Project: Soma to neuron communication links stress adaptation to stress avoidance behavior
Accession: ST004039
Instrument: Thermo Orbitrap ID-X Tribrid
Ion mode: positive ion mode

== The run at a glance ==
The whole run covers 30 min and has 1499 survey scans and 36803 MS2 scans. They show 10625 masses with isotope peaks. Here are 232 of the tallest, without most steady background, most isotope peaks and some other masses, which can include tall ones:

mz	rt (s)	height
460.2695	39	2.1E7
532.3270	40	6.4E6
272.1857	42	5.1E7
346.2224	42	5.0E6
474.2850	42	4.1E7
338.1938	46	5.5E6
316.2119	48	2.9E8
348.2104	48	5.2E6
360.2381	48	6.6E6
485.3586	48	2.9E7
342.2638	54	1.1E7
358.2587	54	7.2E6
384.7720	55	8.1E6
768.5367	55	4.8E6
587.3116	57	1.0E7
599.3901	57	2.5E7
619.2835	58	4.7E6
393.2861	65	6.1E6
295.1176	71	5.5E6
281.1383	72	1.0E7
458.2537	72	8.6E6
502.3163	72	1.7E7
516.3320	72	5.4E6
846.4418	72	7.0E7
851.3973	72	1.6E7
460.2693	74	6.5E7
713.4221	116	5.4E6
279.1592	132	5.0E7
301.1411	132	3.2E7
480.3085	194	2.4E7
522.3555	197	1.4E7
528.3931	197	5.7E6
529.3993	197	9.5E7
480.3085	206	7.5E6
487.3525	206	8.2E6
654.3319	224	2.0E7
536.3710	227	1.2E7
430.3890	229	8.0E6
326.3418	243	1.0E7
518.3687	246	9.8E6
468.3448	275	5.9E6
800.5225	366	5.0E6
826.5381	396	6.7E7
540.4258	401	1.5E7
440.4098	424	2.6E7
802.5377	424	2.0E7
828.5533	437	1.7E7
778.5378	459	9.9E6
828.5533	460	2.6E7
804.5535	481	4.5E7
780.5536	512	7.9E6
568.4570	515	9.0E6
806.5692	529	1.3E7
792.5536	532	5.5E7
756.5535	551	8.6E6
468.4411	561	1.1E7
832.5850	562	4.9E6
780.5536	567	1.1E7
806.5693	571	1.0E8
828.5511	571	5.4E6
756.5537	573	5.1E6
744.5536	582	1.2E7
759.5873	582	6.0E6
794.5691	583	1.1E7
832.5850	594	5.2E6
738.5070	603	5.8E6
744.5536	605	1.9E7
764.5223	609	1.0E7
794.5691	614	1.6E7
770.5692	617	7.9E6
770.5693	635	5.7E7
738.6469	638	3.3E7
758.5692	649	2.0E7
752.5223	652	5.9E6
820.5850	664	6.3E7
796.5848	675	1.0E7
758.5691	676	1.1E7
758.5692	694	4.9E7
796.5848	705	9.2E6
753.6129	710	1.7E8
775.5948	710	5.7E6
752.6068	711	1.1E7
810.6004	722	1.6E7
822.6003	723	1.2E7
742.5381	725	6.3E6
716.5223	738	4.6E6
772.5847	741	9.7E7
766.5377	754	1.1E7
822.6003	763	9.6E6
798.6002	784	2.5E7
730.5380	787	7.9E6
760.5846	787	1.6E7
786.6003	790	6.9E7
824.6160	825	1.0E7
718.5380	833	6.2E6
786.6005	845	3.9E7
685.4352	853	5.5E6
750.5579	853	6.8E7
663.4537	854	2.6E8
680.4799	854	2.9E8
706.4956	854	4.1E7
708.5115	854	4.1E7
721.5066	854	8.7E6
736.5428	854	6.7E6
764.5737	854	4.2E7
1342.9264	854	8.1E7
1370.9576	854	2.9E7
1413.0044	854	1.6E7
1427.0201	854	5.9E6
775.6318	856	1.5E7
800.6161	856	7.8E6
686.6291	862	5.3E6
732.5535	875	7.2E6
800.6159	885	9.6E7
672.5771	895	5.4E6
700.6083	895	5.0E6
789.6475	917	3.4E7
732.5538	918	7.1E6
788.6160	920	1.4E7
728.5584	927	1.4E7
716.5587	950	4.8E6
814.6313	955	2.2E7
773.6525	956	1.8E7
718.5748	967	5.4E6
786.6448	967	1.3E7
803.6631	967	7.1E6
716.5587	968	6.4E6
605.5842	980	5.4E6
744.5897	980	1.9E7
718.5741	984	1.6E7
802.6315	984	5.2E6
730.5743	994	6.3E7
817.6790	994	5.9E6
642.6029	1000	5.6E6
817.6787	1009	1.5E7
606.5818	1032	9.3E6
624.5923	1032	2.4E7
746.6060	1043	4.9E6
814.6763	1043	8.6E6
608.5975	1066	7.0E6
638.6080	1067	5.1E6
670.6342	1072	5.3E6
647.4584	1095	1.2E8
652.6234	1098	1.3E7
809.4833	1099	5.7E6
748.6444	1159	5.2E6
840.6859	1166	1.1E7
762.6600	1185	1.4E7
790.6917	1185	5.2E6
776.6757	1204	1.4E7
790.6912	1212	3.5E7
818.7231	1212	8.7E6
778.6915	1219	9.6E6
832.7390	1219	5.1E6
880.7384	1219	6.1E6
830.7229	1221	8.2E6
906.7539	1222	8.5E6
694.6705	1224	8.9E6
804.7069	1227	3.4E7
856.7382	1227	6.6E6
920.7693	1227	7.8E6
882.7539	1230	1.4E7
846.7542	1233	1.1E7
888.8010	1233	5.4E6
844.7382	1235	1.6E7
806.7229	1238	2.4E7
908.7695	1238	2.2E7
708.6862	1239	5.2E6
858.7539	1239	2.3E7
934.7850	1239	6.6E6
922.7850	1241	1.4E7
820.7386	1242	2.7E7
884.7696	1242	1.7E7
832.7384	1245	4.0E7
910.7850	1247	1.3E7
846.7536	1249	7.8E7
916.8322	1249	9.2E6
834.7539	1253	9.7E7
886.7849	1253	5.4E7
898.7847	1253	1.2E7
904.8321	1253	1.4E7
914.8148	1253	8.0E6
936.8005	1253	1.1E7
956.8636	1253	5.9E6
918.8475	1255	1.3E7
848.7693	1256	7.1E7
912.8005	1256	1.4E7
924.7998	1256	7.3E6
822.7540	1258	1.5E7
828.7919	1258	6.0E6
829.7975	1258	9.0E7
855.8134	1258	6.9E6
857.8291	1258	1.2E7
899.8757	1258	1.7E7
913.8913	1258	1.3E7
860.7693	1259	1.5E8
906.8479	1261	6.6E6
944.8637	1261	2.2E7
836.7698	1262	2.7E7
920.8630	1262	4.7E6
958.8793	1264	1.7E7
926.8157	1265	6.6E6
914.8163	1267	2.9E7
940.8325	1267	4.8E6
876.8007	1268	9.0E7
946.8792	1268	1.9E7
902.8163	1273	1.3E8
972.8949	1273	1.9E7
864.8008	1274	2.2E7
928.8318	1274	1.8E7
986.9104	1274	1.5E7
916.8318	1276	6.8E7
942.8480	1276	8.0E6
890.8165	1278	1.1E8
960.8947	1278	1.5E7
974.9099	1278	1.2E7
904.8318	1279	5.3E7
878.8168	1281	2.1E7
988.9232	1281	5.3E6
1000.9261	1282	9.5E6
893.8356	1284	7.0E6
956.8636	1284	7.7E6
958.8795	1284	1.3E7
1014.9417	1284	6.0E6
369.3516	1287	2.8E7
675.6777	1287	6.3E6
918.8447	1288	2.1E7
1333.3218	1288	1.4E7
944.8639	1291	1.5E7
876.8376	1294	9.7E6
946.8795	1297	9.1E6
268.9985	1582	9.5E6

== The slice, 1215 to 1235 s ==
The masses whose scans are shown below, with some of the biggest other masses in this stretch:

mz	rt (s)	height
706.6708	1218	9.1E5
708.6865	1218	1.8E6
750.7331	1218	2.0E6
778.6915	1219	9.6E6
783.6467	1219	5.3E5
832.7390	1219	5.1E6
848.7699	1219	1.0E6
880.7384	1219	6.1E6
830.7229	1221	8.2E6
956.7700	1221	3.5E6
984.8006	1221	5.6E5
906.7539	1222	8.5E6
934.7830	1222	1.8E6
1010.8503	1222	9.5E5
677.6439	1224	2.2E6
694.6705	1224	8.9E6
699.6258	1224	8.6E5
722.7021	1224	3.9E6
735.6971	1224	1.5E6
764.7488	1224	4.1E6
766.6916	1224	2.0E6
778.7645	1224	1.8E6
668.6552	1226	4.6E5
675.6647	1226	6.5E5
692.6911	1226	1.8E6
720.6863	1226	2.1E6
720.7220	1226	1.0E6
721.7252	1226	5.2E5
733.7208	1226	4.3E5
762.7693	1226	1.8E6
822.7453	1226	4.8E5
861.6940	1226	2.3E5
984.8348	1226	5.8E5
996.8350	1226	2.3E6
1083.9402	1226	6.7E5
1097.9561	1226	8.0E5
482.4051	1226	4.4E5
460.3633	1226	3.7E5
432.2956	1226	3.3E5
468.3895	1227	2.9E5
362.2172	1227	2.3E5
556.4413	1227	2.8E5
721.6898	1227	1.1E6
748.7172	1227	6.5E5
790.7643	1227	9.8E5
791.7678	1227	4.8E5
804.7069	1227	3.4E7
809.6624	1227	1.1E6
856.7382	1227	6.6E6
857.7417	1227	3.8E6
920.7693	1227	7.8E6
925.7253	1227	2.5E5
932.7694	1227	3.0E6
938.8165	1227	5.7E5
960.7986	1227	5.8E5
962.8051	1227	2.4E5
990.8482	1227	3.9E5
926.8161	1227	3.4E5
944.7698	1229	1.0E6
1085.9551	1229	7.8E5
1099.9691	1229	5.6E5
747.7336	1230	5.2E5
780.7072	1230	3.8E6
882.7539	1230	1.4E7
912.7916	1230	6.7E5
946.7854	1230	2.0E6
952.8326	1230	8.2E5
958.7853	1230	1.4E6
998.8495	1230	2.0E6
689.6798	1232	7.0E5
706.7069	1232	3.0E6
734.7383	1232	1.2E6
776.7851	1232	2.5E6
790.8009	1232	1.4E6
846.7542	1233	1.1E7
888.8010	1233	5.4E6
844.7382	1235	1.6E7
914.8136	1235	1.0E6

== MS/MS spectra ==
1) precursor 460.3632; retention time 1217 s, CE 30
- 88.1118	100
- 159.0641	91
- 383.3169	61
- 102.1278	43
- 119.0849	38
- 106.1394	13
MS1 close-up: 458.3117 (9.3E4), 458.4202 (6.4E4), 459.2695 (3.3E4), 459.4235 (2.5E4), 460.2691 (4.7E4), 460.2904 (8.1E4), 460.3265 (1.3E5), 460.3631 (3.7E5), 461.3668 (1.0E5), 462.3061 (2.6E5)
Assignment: Composition C25H50NO6+; not identified further.

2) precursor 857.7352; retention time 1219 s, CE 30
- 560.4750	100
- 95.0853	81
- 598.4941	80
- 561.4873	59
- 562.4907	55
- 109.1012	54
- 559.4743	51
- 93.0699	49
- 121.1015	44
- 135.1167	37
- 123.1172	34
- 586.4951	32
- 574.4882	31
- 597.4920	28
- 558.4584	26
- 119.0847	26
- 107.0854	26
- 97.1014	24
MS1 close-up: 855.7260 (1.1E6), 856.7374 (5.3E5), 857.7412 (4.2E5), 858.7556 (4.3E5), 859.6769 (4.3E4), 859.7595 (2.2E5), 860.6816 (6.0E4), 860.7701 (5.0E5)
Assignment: Ion C53H97N2O6+; neutral C53H93NO6, RDBE 8; structure open.

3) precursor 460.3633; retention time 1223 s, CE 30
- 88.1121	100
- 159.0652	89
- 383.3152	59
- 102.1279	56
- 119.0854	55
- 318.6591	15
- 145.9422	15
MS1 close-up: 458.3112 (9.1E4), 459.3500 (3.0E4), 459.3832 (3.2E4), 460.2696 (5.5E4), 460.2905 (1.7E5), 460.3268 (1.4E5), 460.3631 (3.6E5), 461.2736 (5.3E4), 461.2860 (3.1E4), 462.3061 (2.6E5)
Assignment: Composition C25H50NO6+; not identified further.

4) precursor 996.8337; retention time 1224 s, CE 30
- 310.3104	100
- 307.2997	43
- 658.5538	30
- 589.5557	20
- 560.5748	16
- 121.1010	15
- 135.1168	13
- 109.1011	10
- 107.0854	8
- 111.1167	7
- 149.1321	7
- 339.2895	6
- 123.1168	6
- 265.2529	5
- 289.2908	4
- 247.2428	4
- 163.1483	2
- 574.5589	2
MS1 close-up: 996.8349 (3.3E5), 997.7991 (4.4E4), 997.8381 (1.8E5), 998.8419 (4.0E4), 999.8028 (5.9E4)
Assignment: [M+H]+ of C59H114NO8P; a weak lead is CCCCCCC=CCCCCCCCC(=O)OC(COCCCCCCCCCCC=CCCCCCCCC)COP(=O)(O)OCCNC(=O)CCCCCCCCCCCCCCCCC or something close to it. Class: Glycerophospholipids.

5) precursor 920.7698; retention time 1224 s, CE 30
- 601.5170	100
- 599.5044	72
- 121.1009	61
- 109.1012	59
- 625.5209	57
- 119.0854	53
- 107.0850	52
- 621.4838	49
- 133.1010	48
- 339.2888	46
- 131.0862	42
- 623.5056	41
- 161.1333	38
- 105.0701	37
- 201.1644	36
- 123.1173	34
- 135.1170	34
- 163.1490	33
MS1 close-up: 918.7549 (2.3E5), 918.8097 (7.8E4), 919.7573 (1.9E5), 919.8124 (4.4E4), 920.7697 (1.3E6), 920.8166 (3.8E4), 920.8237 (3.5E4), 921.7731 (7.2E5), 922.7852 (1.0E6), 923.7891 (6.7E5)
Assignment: Composition C59H102NO6+; not identified further. Class: Glycerolipids.

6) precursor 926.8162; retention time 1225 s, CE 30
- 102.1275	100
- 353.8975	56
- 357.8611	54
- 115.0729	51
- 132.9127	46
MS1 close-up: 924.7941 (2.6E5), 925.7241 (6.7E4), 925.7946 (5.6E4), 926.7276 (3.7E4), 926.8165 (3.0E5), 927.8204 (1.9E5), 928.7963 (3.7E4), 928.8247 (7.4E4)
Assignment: Ion formula probably C59H108NO6+.

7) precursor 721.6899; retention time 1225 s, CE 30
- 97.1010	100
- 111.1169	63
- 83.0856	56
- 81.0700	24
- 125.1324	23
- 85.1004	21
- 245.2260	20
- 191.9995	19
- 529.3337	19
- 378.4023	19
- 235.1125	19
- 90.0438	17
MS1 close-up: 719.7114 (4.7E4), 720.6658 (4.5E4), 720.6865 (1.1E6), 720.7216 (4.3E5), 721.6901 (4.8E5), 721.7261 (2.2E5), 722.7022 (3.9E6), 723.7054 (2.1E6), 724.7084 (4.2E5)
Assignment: Composition C46H90NO4+; not identified further. What was isolated is the M+1 isotope of that ion.

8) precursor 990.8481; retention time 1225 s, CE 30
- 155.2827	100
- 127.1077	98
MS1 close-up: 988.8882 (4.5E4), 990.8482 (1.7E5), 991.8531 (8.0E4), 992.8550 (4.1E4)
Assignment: Ion formula probably C64H112NO6+. A better scan would help confirm this. Some main peaks are unassigned, so the spectrum may be mixed.

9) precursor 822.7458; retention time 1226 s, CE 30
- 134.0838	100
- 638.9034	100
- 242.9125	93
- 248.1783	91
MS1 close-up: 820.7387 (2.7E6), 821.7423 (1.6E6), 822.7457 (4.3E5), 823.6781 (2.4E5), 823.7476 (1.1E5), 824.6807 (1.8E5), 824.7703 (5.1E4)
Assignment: Ion formula probably C51H98NO6+. What was isolated is the M+2 isotope of that ion.

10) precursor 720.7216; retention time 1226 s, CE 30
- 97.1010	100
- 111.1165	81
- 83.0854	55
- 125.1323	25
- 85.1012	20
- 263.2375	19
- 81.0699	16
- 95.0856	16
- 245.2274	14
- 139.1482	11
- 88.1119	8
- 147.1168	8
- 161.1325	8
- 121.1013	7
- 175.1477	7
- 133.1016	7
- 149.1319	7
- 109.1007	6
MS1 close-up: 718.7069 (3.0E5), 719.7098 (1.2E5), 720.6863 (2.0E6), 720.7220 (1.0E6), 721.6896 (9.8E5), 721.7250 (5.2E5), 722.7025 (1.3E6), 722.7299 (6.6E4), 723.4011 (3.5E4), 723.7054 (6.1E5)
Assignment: Probably Cer 47:0;O3, C47H95NO4, as [M+H-H2O]+. A better scan would help confirm this. The spectrum may be mixed.

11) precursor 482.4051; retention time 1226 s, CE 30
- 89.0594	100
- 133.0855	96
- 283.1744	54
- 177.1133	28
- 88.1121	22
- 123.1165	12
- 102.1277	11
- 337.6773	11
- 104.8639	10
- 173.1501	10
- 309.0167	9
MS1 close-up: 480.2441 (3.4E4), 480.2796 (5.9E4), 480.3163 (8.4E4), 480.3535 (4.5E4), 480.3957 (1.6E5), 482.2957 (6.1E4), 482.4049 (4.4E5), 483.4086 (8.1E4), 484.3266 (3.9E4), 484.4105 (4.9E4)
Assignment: Composition C25H56NO7+; not identified further. Class: Organooxygen compounds.

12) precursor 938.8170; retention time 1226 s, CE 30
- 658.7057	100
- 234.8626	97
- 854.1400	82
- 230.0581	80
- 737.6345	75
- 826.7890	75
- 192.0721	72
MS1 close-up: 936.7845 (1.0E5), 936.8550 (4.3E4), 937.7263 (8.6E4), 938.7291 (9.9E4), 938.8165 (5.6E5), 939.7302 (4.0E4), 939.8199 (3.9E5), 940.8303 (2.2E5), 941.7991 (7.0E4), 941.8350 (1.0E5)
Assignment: Ion formula probably C60H108NO6+.

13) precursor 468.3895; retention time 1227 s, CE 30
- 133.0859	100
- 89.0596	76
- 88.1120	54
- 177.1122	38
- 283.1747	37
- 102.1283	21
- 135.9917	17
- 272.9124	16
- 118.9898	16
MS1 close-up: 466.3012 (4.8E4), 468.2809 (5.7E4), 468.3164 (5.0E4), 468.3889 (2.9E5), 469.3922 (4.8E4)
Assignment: Ion formula probably C24H54NO7+. Class: Organooxygen compounds.

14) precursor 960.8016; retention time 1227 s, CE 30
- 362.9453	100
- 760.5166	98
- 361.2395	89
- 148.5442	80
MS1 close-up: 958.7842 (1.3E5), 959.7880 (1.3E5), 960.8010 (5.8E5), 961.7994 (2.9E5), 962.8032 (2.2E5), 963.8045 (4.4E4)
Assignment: Composition C62H106NO6+; not identified further. A better scan would help confirm this. Some main peaks are unassigned, so the spectrum may be mixed.

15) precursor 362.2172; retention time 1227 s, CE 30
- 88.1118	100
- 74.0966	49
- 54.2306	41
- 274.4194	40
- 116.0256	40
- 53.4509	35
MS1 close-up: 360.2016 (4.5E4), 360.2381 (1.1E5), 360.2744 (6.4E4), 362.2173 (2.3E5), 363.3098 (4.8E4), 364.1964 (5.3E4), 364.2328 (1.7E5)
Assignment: Ion formula probably C17H32NO7+. A better scan would help confirm this.

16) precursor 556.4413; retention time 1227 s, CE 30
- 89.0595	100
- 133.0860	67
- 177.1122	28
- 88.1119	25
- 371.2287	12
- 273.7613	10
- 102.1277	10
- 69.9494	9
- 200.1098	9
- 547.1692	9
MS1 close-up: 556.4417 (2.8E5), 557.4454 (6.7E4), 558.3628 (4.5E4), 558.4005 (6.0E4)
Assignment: Composition C28H62NO9+; not identified further. Class: Organooxygen compounds.

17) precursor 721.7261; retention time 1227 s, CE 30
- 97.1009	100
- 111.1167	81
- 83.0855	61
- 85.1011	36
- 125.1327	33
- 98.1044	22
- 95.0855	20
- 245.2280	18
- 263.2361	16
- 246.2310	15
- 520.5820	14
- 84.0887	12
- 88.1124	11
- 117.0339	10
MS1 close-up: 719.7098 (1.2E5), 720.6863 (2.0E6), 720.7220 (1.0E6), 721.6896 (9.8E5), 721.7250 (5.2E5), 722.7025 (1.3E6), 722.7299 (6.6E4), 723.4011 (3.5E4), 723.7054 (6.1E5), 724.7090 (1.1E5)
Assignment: Probably Cer 47:0;O3, C47H95NO4, as [M+H-H2O]+. What was isolated is the M+1 isotope of that ion. The spectrum may be mixed.

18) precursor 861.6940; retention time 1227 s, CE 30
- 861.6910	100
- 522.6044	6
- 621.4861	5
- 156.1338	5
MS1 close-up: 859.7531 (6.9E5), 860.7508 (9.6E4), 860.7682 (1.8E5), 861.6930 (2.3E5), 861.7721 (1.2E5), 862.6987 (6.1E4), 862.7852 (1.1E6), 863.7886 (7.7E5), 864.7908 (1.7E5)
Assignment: Composition C54H94NaO6+; not identified further. This ion alone may not settle the call.

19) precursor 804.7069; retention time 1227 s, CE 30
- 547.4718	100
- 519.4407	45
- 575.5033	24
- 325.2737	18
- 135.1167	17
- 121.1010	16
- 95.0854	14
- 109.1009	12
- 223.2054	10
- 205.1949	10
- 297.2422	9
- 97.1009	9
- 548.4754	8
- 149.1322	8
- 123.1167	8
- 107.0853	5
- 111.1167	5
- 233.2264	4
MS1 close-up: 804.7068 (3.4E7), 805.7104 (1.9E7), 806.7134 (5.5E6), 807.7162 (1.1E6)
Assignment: Lipid: TG 47:3 (C50H90O6, [M+NH4]+).

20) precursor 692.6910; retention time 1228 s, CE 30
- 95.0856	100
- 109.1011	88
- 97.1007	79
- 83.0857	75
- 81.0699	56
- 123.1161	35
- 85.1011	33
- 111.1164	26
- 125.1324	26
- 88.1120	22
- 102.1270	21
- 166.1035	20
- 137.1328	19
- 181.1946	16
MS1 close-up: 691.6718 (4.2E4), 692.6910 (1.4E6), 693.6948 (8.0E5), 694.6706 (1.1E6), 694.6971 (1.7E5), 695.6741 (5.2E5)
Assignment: Ion formula probably C45H90NO3+.

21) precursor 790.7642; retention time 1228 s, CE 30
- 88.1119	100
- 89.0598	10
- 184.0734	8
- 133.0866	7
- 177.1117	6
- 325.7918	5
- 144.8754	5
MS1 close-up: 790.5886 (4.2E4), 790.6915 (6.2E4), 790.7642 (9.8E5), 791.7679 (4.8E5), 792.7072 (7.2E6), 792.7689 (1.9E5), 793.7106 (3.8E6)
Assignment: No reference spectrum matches. No formula scored well. Small ions: 89.0598 C4H9O2+, 88.1119 C5H14N+.

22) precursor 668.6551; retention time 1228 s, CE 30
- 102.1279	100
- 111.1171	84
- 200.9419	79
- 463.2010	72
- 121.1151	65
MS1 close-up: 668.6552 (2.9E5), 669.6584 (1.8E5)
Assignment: Ion formula probably C42H86NO4+. Some main peaks are unassigned, so the spectrum may be mixed.

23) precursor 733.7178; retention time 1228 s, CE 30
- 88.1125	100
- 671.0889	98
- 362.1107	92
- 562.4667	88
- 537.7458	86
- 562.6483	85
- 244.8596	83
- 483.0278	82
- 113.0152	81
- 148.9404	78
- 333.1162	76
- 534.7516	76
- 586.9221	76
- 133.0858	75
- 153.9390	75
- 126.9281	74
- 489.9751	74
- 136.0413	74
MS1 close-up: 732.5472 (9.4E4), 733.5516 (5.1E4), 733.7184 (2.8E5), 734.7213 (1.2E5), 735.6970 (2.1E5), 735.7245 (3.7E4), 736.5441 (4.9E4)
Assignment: Ion formula probably C47H93N2O3+. This ion alone may not settle the call. Some main peaks are unassigned, so the spectrum may be mixed.

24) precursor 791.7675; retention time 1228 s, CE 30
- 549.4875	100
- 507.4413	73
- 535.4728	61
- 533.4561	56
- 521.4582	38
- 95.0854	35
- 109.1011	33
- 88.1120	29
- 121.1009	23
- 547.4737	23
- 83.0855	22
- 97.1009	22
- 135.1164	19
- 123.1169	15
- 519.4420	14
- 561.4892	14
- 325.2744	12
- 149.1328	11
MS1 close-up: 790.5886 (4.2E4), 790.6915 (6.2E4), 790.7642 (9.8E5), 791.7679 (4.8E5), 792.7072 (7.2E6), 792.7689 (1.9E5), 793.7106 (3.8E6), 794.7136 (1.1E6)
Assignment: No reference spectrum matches. No formula scored well. Small ions: 121.1009 C9H13+, 109.1011 C8H13+, 95.0854 C7H11+, 88.1120 C5H14N+, 83.0855 C6H11+.

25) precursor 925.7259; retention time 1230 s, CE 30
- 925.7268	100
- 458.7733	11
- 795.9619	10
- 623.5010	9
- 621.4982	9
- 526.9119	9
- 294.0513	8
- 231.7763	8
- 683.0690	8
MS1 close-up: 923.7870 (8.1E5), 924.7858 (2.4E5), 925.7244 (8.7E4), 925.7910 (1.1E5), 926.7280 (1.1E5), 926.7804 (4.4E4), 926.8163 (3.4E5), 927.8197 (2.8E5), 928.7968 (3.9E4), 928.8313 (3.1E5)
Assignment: Ion formula probably C59H98NaO6+. This ion alone may not settle the call. The spectrum may be mixed.

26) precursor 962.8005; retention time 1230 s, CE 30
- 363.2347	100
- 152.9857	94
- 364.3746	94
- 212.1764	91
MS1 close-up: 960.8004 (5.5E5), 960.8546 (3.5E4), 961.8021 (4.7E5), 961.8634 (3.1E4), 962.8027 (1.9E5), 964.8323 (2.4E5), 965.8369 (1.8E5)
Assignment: Ion formula probably C62H106NO6+. What was isolated is the M+2 isotope of that ion.

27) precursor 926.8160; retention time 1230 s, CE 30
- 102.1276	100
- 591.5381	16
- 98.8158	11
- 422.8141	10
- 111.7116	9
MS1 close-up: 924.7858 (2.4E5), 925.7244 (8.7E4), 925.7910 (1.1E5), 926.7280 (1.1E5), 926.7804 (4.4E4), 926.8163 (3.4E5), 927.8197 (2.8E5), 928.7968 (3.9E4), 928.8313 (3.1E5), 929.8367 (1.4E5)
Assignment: Ion formula probably C59H108NO6+.

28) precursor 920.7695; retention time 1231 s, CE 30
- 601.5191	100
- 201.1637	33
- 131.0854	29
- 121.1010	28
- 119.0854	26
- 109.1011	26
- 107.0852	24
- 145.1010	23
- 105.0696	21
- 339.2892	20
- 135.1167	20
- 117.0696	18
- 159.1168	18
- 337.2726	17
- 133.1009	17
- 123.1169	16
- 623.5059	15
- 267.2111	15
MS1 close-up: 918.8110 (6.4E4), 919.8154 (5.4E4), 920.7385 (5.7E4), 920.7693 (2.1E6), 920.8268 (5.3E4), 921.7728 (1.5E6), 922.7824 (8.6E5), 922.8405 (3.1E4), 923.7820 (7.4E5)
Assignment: Ion formula probably C59H102NO6+.

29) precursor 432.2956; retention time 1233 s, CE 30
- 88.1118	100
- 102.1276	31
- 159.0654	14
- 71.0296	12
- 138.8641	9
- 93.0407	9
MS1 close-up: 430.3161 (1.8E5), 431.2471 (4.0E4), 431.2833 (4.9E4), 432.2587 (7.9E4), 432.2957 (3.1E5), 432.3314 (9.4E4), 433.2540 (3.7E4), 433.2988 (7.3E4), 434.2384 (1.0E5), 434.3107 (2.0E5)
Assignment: Ion formula probably C22H42NO7+.
Candidates for C22H38O7 [M+NH4]+, with the chance of each:
  0.14 Ascorbyl palmitate, CCCCCCCCCCCCCCCC(=O)OCC(O)C1OC(=O)C(O)=C1O
  0.86 other

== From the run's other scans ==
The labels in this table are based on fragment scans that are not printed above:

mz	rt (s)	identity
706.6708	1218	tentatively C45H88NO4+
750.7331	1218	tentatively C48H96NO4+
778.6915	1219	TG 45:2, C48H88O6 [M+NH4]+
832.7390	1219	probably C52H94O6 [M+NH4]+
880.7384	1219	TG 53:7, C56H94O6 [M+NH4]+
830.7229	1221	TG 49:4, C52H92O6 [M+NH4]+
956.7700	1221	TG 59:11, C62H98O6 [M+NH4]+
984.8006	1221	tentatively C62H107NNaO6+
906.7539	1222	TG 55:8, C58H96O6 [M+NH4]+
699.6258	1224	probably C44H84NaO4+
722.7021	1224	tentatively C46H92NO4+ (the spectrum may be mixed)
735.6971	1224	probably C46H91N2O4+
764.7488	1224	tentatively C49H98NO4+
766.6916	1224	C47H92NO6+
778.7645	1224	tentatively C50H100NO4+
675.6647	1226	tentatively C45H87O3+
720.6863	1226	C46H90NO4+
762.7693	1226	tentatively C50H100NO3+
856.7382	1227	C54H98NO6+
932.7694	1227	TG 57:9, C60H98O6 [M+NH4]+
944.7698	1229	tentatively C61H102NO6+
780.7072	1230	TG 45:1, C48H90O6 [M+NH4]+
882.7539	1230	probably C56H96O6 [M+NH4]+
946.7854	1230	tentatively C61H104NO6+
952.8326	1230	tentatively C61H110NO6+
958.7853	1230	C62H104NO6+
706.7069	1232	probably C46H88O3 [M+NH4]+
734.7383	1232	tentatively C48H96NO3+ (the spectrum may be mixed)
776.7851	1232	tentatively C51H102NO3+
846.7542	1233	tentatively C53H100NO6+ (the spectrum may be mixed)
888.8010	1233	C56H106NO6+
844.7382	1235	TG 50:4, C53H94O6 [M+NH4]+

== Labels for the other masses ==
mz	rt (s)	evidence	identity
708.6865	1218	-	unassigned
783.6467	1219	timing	probably [M+Na]+ of the molecule that gives 778.6915 (TG 45:2)
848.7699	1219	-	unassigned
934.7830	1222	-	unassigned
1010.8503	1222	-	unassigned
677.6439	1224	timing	probably [M+H]+ of the molecule that gives 699.6258 (C44H84O4)
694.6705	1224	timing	probably [M+NH4]+ of the molecule that gives 699.6258 (C44H84O4)
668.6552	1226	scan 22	tentatively C42H86NO4+ (the spectrum may be mixed)
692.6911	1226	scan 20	tentatively C45H90NO3+
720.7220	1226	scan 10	likely Cer 47:0;O3, C47H95NO4 [M+H-H2O]+ (the spectrum may be mixed)
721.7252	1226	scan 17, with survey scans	probably an isotope peak of 720.7220
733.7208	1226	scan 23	tentatively C47H93N2O3+ (the spectrum may be mixed)
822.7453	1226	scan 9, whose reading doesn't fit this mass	unassigned
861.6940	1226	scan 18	probably C54H94NaO6+
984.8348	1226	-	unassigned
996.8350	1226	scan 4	tentatively CCCCCCC=CCCCCCCCC(=O)OC(COCCCCCCCCCCC=CCCCCCCCC)COP(=O)(O)OCCNC(=O)CCCCCCCCCCCCCCCCC or an isomer, C59H114NO8P [M+H]+
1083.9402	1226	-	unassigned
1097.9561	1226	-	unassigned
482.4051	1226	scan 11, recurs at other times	C25H56NO7+ (perhaps background, or a peak's tail)
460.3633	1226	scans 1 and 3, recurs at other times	C25H50NO6+ (perhaps background, or a peak's tail)
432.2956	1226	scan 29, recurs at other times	tentatively C22H42NO7+ (perhaps background, or a peak's tail)
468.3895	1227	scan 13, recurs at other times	tentatively C24H54NO7+ (perhaps background, or a peak's tail)
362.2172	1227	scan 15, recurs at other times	tentatively C17H32NO7+ (perhaps background, or a peak's tail)
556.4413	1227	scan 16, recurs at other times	C28H62NO9+ (perhaps background, or a peak's tail)
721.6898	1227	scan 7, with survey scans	probably an isotope peak of 720.6863
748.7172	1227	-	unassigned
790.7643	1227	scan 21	unassigned
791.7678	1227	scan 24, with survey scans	probably an isotope peak of 790.7643
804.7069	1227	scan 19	TG 47:3, C50H90O6 [M+NH4]+
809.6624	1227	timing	probably [M+Na]+ of the molecule that gives 804.7069 (TG 47:3)
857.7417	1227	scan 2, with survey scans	probably an isotope peak of 856.7382, and not the ion that its scan alone suggests
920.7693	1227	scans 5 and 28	C59H102NO6+
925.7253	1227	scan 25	tentatively C59H98NaO6+ (the spectrum may be mixed)
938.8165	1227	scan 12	tentatively C60H108NO6+
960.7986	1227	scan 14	probably C62H106NO6+ (the spectrum may be mixed)
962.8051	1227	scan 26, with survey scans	probably an isotope peak of 961.8010
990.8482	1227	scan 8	tentatively C64H112NO6+ (the spectrum may be mixed)
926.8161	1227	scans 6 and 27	tentatively C59H108NO6+
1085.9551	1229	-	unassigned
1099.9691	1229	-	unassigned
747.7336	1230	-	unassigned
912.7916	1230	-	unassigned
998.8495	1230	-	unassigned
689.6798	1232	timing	probably [M+H]+ of the molecule that gives 706.7069 (C46H88O3)
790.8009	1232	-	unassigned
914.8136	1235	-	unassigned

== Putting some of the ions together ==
- At 1219 s, 2 masses probably come from one molecule, TG 45:2 (C48H88O6): 778.6915 [M+NH4]+ and 783.6467 [M+Na]+.
- At 1224 s, 3 masses probably come from one molecule, C44H84O4: 699.6258 [M+Na]+, 677.6439 [M+H]+ and 694.6705 [M+NH4]+.
- At 1227 s, 2 masses probably come from one molecule, TG 47:3 (C50H90O6): 804.7069 [M+NH4]+ and 809.6624 [M+Na]+.
- At 1232 s, 2 masses probably come from one molecule, C46H88O3: 706.7069 [M+NH4]+ and 689.6798 [M+H]+.